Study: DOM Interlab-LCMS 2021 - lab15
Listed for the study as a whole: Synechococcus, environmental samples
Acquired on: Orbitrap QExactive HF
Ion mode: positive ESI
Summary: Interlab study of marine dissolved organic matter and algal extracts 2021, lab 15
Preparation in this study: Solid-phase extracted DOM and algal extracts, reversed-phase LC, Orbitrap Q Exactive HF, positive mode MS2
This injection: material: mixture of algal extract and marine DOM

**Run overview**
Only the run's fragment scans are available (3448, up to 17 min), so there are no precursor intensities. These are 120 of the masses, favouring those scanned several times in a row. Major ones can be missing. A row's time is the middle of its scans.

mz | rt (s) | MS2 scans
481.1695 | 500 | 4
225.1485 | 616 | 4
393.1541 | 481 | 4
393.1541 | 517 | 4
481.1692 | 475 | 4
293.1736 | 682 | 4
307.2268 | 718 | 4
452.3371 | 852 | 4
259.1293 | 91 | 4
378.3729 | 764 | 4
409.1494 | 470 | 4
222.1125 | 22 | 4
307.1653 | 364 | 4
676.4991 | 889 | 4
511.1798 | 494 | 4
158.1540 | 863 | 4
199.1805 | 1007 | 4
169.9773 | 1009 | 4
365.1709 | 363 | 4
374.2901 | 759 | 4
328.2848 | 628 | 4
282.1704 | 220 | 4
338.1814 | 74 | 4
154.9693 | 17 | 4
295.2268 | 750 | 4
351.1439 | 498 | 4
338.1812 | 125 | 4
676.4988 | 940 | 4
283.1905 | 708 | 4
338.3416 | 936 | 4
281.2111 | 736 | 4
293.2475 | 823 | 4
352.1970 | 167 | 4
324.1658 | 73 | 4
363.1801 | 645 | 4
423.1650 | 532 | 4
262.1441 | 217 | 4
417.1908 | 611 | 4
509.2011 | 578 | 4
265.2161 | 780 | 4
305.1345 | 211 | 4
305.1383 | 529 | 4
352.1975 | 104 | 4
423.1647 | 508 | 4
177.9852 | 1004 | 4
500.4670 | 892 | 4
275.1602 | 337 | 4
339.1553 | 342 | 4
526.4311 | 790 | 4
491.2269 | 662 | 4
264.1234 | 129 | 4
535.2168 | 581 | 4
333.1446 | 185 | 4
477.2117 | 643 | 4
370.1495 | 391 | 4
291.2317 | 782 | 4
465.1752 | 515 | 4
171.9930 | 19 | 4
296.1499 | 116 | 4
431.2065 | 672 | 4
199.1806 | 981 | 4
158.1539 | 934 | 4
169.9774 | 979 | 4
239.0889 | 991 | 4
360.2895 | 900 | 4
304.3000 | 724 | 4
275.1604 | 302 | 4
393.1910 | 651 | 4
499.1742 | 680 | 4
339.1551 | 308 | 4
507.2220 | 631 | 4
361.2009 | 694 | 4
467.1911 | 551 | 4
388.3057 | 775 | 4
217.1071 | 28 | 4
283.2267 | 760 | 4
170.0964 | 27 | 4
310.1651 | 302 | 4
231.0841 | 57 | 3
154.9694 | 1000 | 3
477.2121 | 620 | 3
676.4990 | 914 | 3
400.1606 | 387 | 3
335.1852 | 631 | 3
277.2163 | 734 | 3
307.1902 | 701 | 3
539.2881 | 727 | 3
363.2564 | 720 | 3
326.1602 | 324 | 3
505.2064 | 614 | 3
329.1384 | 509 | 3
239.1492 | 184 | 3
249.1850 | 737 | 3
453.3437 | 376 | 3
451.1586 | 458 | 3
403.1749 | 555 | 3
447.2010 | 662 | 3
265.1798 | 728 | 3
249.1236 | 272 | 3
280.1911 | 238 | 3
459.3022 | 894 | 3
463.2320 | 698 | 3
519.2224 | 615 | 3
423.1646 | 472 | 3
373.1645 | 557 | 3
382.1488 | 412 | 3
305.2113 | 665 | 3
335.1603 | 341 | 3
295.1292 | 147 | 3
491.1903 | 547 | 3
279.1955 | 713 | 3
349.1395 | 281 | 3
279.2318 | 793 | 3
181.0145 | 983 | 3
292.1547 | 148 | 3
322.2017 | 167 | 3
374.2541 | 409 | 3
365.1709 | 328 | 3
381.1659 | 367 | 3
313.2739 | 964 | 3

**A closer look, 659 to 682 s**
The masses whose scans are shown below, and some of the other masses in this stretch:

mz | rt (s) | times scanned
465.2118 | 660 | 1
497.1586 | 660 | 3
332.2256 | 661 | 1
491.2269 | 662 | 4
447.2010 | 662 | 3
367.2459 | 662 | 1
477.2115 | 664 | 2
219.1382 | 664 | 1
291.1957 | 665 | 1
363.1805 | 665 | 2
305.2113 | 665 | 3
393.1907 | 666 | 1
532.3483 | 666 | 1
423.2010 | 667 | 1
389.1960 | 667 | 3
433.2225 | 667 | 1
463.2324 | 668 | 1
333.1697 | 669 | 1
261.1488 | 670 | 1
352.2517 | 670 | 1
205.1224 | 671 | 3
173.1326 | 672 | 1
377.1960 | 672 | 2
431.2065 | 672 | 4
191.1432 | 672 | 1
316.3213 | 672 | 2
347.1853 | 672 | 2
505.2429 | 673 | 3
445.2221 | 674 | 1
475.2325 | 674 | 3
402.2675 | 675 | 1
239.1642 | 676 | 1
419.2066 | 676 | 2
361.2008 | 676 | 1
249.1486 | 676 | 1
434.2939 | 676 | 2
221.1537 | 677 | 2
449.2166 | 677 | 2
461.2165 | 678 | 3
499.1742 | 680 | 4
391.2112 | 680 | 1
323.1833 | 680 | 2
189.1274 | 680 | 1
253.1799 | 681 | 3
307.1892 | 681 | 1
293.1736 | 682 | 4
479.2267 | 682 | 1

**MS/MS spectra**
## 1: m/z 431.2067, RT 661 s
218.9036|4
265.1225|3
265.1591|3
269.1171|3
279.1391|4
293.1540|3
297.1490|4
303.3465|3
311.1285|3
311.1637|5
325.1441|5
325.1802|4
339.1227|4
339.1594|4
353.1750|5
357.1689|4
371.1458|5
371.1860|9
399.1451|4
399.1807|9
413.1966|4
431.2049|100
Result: The ion is C24H31O7+.
Peak assignments: 265.1225: C18H17O2+ (C6H14O5 lost); 265.1591: C19H21O+ (C5H10O6 lost); 269.1171: C17H17O3+ (C7H14O4 lost); 279.1391: C19H19O2+ (C5H12O5 lost); 293.1540: C20H21O2+ (C4H10O5 lost); 297.1490: C19H21O3+ (C5H10O4 lost); 311.1285: C19H19O4+ (C5H12O3 lost); 311.1637: C20H23O3+ (C4H8O4 lost); 325.1441: C20H21O4+ (C4H10O3 lost); 325.1802: C21H25O3+ (C3H6O4 lost); 339.1594: C21H23O4+ (C3H8O3 lost); 353.1750: C22H25O4+ (C2H6O3 lost); 357.1689: C21H25O5+ (C3H6O2 lost); 371.1860: C22H27O5+ (C2H4O2 lost); 399.1807: C23H27O6+ (CH4O lost); 413.1966: C24H29O6+ (H2O lost); 431.2049: C24H31O7+ (precursor)
Candidates for C24H30O7 [M+H]+, with the chance of each: COC(=O)C1CC23OC2C(=O)CCC3(C)C23OC2CC2(C)C(CCC24CCC(=O)O4)C13, p=0.15; COC(=O)C1CC2=CC(=O)CCC2(C)C23OC2CC2(C)C(CCC24CC(O)C(=O)O4)C13, p=0.06; COC(=O)C1C(O)C2=CC(=O)CCC2(C)C23OC2CC2(C)C(CCC24CCC(=O)O4)C13, p=0.04; COC(=O)C1CC2=COC(=O)CCC2(C)C23OC2CC2(C)C(CCC24CCC(=O)O4)C13, p=0.03; COC(=O)C1CC2CC(=O)C(=O)CC2(C)C23OC2CC2(C)C(CCC24CCC(=O)O4)C13, p=0.03; other, p=0.69

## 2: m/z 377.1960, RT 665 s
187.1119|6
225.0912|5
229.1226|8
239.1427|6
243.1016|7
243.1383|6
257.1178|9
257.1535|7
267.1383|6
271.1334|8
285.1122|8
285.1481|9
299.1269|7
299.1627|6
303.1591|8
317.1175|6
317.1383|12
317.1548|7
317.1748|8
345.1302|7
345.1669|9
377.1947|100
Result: C21H29O6+; most likely C21H28O6 as [M+H]+. No structure assigned.
Peak assignments: 187.1119: C13H15O+ (C8H14O5 lost); 229.1226: C15H17O2+ (C6H12O4 lost); 239.1427: C17H19O+ (C4H10O5 lost); 243.1016: C15H15O3+ (C6H14O3 lost); 243.1383: C16H19O2+ (C5H10O4 lost); 257.1178: C16H17O3+ (C5H12O3 lost); 257.1535: C17H21O2+ (C4H8O4 lost); 267.1383: C18H19O2+; 271.1334: C17H19O3+ (C4H10O3 lost); 285.1481: C18H21O3+ (C3H8O3 lost); 303.1591: C18H23O4+ (C3H6O2 lost); 317.1383: C18H21O5+ (C3H8O lost); 317.1748: C19H25O4+ (C2H4O2 lost); 377.1947: C21H29O6+ (precursor)

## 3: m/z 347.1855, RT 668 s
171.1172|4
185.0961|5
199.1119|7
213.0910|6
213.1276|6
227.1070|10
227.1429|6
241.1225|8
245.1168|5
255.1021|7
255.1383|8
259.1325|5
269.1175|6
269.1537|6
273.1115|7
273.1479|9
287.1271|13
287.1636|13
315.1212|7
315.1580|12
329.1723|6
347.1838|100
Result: Small ions: 171.1172 C13H15+. No confident formula. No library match.

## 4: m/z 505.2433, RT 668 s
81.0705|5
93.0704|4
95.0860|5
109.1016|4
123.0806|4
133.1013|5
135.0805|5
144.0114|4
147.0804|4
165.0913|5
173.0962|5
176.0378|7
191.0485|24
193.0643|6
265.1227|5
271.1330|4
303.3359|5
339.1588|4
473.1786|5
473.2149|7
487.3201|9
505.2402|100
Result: Small ions: 135.0805 C9H11O+, 133.1013 C10H13+, 123.0806 C8H11O+, 109.1016 C8H13+, 95.0860 C7H11+, 93.0704 C7H9+, 81.0705 C6H9+. No confident formula. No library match.

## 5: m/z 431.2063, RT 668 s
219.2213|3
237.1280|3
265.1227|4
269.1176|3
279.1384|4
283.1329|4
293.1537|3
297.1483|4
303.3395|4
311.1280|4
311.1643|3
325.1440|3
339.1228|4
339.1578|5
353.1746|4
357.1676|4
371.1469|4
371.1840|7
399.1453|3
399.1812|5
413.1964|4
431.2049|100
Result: The ion is C24H31O7+.
Peak assignments: 237.1280: C17H17O+ (C7H14O6 lost); 265.1227: C18H17O2+ (C6H14O5 lost); 269.1176: C17H17O3+ (C7H14O4 lost); 279.1384: C19H19O2+ (C5H12O5 lost); 283.1329: C18H19O3+ (C6H12O4 lost); 293.1537: C20H21O2+ (C4H10O5 lost); 297.1483: C19H21O3+ (C5H10O4 lost); 311.1280: C19H19O4+ (C5H12O3 lost); 311.1643: C20H23O3+ (C4H8O4 lost); 325.1440: C20H21O4+ (C4H10O3 lost); 353.1746: C22H25O4+ (C2H6O3 lost); 399.1812: C23H27O6+ (CH4O lost); 413.1964: C24H29O6+ (H2O lost); 431.2049: C24H31O7+ (precursor)

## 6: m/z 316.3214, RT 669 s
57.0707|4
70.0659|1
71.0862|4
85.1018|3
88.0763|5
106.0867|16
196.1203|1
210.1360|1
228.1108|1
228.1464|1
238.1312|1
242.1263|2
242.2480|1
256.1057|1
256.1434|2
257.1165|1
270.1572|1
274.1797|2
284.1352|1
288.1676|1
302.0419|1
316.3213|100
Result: The ion is C19H42NO2+.
Peak assignments: 57.0707: C4H9+; 71.0862: C5H11+; 85.1018: C6H13+; 242.2480: C15H32NO+ (C4H10O lost); 316.3213: C19H42NO2+ (precursor)

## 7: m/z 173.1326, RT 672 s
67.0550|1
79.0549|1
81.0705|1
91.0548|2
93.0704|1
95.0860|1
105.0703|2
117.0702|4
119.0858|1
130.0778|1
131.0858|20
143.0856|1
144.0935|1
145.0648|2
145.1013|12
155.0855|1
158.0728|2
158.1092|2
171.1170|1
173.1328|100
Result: The ion is C13H17+.
Peak assignments: 81.0705: C6H9+ (C7H8 lost); 91.0548: C7H7+ (C6H10 lost); 93.0704: C7H9+ (C6H8 lost); 105.0703: C8H9+ (C5H8 lost); 117.0702: C9H9+ (C4H8 lost); 119.0858: C9H11+ (C4H6 lost); 131.0858: C10H11+ (C3H6 lost); 145.1013: C11H13+ (C2H4 lost); 158.1092: C12H14+•; 173.1328: C13H17+ (precursor)

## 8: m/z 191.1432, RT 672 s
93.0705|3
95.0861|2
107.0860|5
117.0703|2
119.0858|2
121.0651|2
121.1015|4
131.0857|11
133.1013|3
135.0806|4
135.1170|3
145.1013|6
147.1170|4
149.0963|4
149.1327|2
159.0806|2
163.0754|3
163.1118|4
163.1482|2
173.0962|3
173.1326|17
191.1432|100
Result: The ion is C13H19O+.
Peak assignments: 93.0705: C7H9+ (C6H10O lost); 95.0861: C7H11+ (C6H8O lost); 107.0860: C8H11+ (C5H8O lost); 117.0703: C9H9+ (C4H10O lost); 119.0858: C9H11+ (C4H8O lost); 121.0651: C8H9O+ (C5H10 lost); 121.1015: C9H13+ (C4H6O lost); 131.0857: C10H11+ (C3H8O lost); 133.1013: C10H13+ (C3H6O lost); 135.0806: C9H11O+ (C4H8 lost); 135.1170: C10H15+ (C3H4O lost); 145.1013: C11H13+ (C2H6O lost); 147.1170: C11H15+ (C2H4O lost); 149.0963: C10H13O+ (C3H6 lost); 149.1327: C11H17+ (C2H2O lost); 163.1118: C11H15O+ (C2H4 lost); 163.1482: C12H19+ (CO lost); 173.1326: C13H17+ (H2O lost); 191.1432: C13H19O+ (precursor)

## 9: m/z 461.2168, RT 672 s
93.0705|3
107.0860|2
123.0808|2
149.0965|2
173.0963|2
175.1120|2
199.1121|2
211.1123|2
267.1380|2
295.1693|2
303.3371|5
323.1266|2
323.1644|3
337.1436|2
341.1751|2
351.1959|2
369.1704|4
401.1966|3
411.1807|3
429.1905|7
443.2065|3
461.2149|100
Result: Precursor loses H2O to 443.2065, CH4O to 429.1905, C2H4O2 to 401.1966. Small ions: 149.0965 C10H13O+, 123.0808 C8H11O+, 107.0860 C8H11+, 93.0705 C7H9+. No confident formula. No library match.

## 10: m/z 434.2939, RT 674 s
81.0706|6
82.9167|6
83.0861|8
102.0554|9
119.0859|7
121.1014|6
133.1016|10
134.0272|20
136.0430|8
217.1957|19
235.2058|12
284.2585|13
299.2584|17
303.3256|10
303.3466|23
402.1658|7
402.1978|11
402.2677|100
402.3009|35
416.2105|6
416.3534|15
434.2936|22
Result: C22H44NO5S+; most likely C22H43NO5S as [M+H]+. No structure assigned. This scan alone may not settle the call.
Peak assignments: 81.0706: C6H9+; 83.0861: C6H11+; 102.0554: C4H8NO2+; 119.0859: C9H11+; 121.1014: C9H13+; 133.1016: C10H13+; 134.0272: C4H8NO2S+; 136.0430: C4H10NO2S+; 217.1957: C16H25+; 235.2058: C16H27O+; 284.2585: C17H34NO2+ (C5H10O3S lost); 299.2584: C18H35O3+ (C4H9NO2S lost); 402.2677: C21H40NO4S+ (CH4O lost); 434.2936: C22H44NO5S+ (precursor)

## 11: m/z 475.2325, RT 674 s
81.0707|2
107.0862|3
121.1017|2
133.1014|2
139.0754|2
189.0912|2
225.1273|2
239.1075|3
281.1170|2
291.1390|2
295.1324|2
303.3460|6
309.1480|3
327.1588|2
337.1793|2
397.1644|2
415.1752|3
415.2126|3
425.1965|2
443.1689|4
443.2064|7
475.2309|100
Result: Tentative composition C26H35O8+.
Peak assignments: 81.0707: C6H9+; 107.0862: C8H11+; 121.1017: C9H13+; 133.1014: C10H13+; 139.0754: C8H11O2+; 189.0912: C12H13O2+; 225.1273: C16H17O+; 239.1075: C16H15O2+; 281.1170: C18H17O3+ (C8H18O5 lost); 295.1324: C19H19O3+ (C7H16O5 lost); 309.1480: C20H21O3+ (C6H14O5 lost); 327.1588: C20H23O4+ (C6H12O4 lost); 337.1793: C22H25O3+ (C4H10O5 lost); 397.1644: C23H25O6+; 415.1752: C23H27O7+ (C3H8O lost); 415.2126: C24H31O6+ (C2H4O2 lost); 425.1965: C25H29O6+; 443.2064: C25H31O7+ (CH4O lost); 475.2309: C26H35O8+ (precursor)

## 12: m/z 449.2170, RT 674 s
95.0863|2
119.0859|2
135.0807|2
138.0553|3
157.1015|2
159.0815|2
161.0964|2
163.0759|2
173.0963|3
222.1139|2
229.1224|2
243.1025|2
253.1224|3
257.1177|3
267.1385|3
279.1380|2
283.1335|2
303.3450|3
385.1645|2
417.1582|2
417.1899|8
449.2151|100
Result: Small ions: 157.1015 C12H13+, 138.0553 C7H8NO2+, 135.0807 C9H11O+, 119.0859 C9H11+, 95.0863 C7H11+. No confident formula. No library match.

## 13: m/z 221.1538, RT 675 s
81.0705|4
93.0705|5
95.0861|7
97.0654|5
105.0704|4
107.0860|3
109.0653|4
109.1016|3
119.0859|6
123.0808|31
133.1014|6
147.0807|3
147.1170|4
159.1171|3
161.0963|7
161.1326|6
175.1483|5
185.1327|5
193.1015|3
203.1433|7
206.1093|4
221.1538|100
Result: The ion is C14H21O2+.
Peak assignments: 81.0705: C6H9+ (C8H12O2 lost); 93.0705: C7H9+ (C7H12O2 lost); 95.0861: C7H11+ (C7H10O2 lost); 97.0654: C6H9O+ (C8H12O lost); 105.0704: C8H9+ (C6H12O2 lost); 107.0860: C8H11+ (C6H10O2 lost); 109.0653: C7H9O+ (C7H12O lost); 109.1016: C8H13+ (C6H8O2 lost); 119.0859: C9H11+ (C5H10O2 lost); 123.0808: C8H11O+ (C6H10O lost); 133.1014: C10H13+ (C4H8O2 lost); 147.0807: C10H11O+ (C4H10O lost); 147.1170: C11H15+ (C3H6O2 lost); 159.1171: C12H15+ (C2H6O2 lost); 161.0963: C11H13O+ (C3H8O lost); 161.1326: C12H17+ (C2H4O2 lost); 175.1483: C13H19+ (CH2O2 lost); 185.1327: C14H17+ (2 H2O lost); 203.1433: C14H19O+ (H2O lost); 221.1538: C14H21O2+ (precursor)

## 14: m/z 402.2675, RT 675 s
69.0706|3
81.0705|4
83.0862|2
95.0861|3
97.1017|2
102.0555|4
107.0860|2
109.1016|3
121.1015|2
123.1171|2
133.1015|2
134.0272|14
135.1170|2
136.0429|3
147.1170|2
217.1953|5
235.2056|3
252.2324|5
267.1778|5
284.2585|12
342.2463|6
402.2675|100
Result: Tentative composition C21H40NO4S+.
Peak assignments: 69.0706: C5H9+; 81.0705: C6H9+; 83.0862: C6H11+; 95.0861: C7H11+; 97.1017: C7H13+; 102.0555: C4H8NO2+; 107.0860: C8H11+; 109.1016: C8H13+; 121.1015: C9H13+; 123.1171: C9H15+; 133.1015: C10H13+; 134.0272: C4H8NO2S+; 135.1170: C10H15+; 136.0429: C4H10NO2S+; 147.1170: C11H15+; 217.1953: C16H25+; 235.2056: C16H27O+ (C5H13NO3S lost); 252.2324: C16H30NO+ (C5H10O3S lost); 267.1778: C16H27OS+ (C5H13NO3 lost); 284.2585: C17H34NO2+ (C4H6O2S lost); 342.2463: C19H36NO2S+ (C2H4O2 lost); 402.2675: C21H40NO4S+ (precursor)

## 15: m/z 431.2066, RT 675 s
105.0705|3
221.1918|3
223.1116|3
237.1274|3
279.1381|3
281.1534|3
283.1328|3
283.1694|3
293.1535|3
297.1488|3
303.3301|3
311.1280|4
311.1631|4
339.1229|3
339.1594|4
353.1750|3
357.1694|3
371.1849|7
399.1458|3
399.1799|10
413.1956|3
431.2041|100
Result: Small ions: 105.0705 C8H9+. No confident formula. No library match.

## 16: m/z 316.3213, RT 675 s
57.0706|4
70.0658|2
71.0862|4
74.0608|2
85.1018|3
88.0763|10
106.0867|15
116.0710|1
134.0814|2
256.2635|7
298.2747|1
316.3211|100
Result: The ion is C19H42NO2+.
Peak assignments: 57.0706: C4H9+; 71.0862: C5H11+; 85.1018: C6H13+; 256.2635: C16H34NO+ (C3H8O lost); 316.3211: C19H42NO2+ (precursor)

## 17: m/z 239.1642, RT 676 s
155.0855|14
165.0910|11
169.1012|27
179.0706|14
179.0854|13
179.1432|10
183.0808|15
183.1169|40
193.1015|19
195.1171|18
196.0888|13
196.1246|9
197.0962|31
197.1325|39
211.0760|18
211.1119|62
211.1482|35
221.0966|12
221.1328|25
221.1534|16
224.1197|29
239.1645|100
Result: Tentative composition C14H23O3+.

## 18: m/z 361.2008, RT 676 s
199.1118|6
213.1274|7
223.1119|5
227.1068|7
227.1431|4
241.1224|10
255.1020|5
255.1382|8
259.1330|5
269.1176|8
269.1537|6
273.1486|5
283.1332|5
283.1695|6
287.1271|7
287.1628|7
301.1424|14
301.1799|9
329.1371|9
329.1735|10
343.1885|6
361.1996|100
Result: The ion is C21H29O5+.
Peak assignments: 199.1118: C14H15O+ (C7H14O4 lost); 213.1274: C15H17O+ (C6H12O4 lost); 227.1068: C15H15O2+ (C6H14O3 lost); 227.1431: C16H19O+ (C5H10O4 lost); 241.1224: C16H17O2+ (C5H12O3 lost); 255.1382: C17H19O2+ (C4H10O3 lost); 259.1330: C16H19O3+ (C5H10O2 lost); 269.1537: C18H21O2+ (C3H8O3 lost); 273.1486: C17H21O3+ (C4H8O2 lost); 283.1332: C18H19O3+; 283.1695: C19H23O2+ (C2H6O3 lost); 301.1799: C19H25O3+ (C2H4O2 lost); 361.1996: C21H29O5+ (precursor)

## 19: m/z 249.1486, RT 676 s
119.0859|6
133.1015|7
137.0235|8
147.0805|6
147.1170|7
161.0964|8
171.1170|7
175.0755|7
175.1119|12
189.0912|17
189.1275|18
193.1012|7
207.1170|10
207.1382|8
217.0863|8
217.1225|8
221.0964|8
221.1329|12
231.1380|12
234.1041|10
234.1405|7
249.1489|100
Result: The ion is C15H21O3+.
Peak assignments: 119.0859: C9H11+ (C6H10O3 lost); 133.1015: C10H13+ (C5H8O3 lost); 137.0235: C7H5O3+ (C8H16 lost); 147.0805: C10H11O+ (C5H10O2 lost); 147.1170: C11H15+ (C4H6O3 lost); 161.0964: C11H13O+ (C4H8O2 lost); 171.1170: C13H15+ (C2H6O3 lost); 175.0755: C11H11O2+ (C4H10O lost); 175.1119: C12H15O+ (C3H6O2 lost); 189.0912: C12H13O2+ (C3H8O lost); 189.1275: C13H17O+ (C2H4O2 lost); 207.1382: C13H19O2+ (C2H2O lost); 217.1225: C14H17O2+ (CH4O lost); 231.1380: C15H19O2+ (H2O lost); 249.1489: C15H21O3+ (precursor)

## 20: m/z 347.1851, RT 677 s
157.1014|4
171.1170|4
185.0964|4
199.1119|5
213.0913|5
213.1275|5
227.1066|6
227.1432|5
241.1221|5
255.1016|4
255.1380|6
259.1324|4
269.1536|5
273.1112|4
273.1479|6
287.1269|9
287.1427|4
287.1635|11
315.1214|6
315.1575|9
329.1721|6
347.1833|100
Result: Precursor loses C2H4O2 to 287.1635. Small ions: 171.1170 C13H15+, 157.1014 C12H13+. No confident formula. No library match.

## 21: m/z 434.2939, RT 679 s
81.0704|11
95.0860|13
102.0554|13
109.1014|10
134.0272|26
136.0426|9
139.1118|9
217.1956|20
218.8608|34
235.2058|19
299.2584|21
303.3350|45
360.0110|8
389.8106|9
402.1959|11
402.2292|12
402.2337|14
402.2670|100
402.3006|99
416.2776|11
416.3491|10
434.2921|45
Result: The ion is C22H44NO5S+. This scan alone may not settle the call.

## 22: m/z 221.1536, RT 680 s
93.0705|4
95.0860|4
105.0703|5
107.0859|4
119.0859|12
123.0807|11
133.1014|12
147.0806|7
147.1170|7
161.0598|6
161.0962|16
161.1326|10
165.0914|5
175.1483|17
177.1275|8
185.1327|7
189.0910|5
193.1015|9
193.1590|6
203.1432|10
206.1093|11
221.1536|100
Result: The ion is C14H21O2+.
Peak assignments: 93.0705: C7H9+ (C7H12O2 lost); 95.0860: C7H11+ (C7H10O2 lost); 105.0703: C8H9+ (C6H12O2 lost); 107.0859: C8H11+ (C6H10O2 lost); 119.0859: C9H11+ (C5H10O2 lost); 123.0807: C8H11O+ (C6H10O lost); 133.1014: C10H13+ (C4H8O2 lost); 147.0806: C10H11O+ (C4H10O lost); 147.1170: C11H15+ (C3H6O2 lost); 161.0962: C11H13O+ (C3H8O lost); 161.1326: C12H17+ (C2H4O2 lost); 165.0914: C10H13O2+ (C4H8 lost); 175.1483: C13H19+ (CH2O2 lost); 177.1275: C12H17O+ (C2H4O lost); 185.1327: C14H17+ (2 H2O lost); 193.1590: C13H21O+ (CO lost); 203.1432: C14H19O+ (H2O lost); 221.1536: C14H21O2+ (precursor)

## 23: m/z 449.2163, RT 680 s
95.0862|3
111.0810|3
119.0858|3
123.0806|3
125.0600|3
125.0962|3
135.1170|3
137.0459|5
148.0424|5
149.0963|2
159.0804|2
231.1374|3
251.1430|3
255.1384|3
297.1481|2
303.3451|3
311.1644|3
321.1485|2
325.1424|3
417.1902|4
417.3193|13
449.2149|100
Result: Precursor loses CH4O to 417.1902. Small ions: 149.0963 C10H13O+, 137.0459 C5H5N4O+, 135.1170 C10H15+, 125.0962 C8H13O+, 125.0600 C7H9O2+, 123.0806 C8H11O+, 119.0858 C9H11+, 111.0810 C7H11O+, 95.0862 C7H11+. No confident formula. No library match.

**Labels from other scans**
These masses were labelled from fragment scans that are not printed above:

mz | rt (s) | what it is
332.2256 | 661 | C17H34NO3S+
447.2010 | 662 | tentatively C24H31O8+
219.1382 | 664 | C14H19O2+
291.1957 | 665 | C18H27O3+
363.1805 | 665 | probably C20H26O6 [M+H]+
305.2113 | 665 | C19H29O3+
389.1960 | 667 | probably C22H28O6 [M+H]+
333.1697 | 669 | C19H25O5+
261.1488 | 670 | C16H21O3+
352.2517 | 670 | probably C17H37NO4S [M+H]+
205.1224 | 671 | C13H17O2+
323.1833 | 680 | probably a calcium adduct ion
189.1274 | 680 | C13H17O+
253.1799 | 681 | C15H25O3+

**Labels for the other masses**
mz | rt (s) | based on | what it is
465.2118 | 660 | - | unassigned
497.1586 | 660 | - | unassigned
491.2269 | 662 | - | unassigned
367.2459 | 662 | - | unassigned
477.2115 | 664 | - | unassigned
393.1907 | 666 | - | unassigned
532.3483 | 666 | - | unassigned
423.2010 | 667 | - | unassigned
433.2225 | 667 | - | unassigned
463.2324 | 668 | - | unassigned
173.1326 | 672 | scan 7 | C13H17+
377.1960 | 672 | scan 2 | probably C21H28O6 [M+H]+
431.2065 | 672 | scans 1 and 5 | C24H31O7+
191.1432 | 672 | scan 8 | C13H19O+
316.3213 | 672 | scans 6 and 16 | C19H42NO2+
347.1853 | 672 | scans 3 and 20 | unassigned
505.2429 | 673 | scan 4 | unassigned
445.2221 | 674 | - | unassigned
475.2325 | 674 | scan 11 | tentatively C26H35O8+
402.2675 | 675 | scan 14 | tentatively C21H40NO4S+
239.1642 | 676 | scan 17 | tentatively C14H23O3+
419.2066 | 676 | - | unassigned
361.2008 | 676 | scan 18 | C21H29O5+
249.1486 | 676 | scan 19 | C15H21O3+
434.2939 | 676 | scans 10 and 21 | probably C22H43NO5S [M+H]+
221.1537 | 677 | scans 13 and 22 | C14H21O2+
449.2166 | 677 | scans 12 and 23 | unassigned
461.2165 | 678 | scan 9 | unassigned
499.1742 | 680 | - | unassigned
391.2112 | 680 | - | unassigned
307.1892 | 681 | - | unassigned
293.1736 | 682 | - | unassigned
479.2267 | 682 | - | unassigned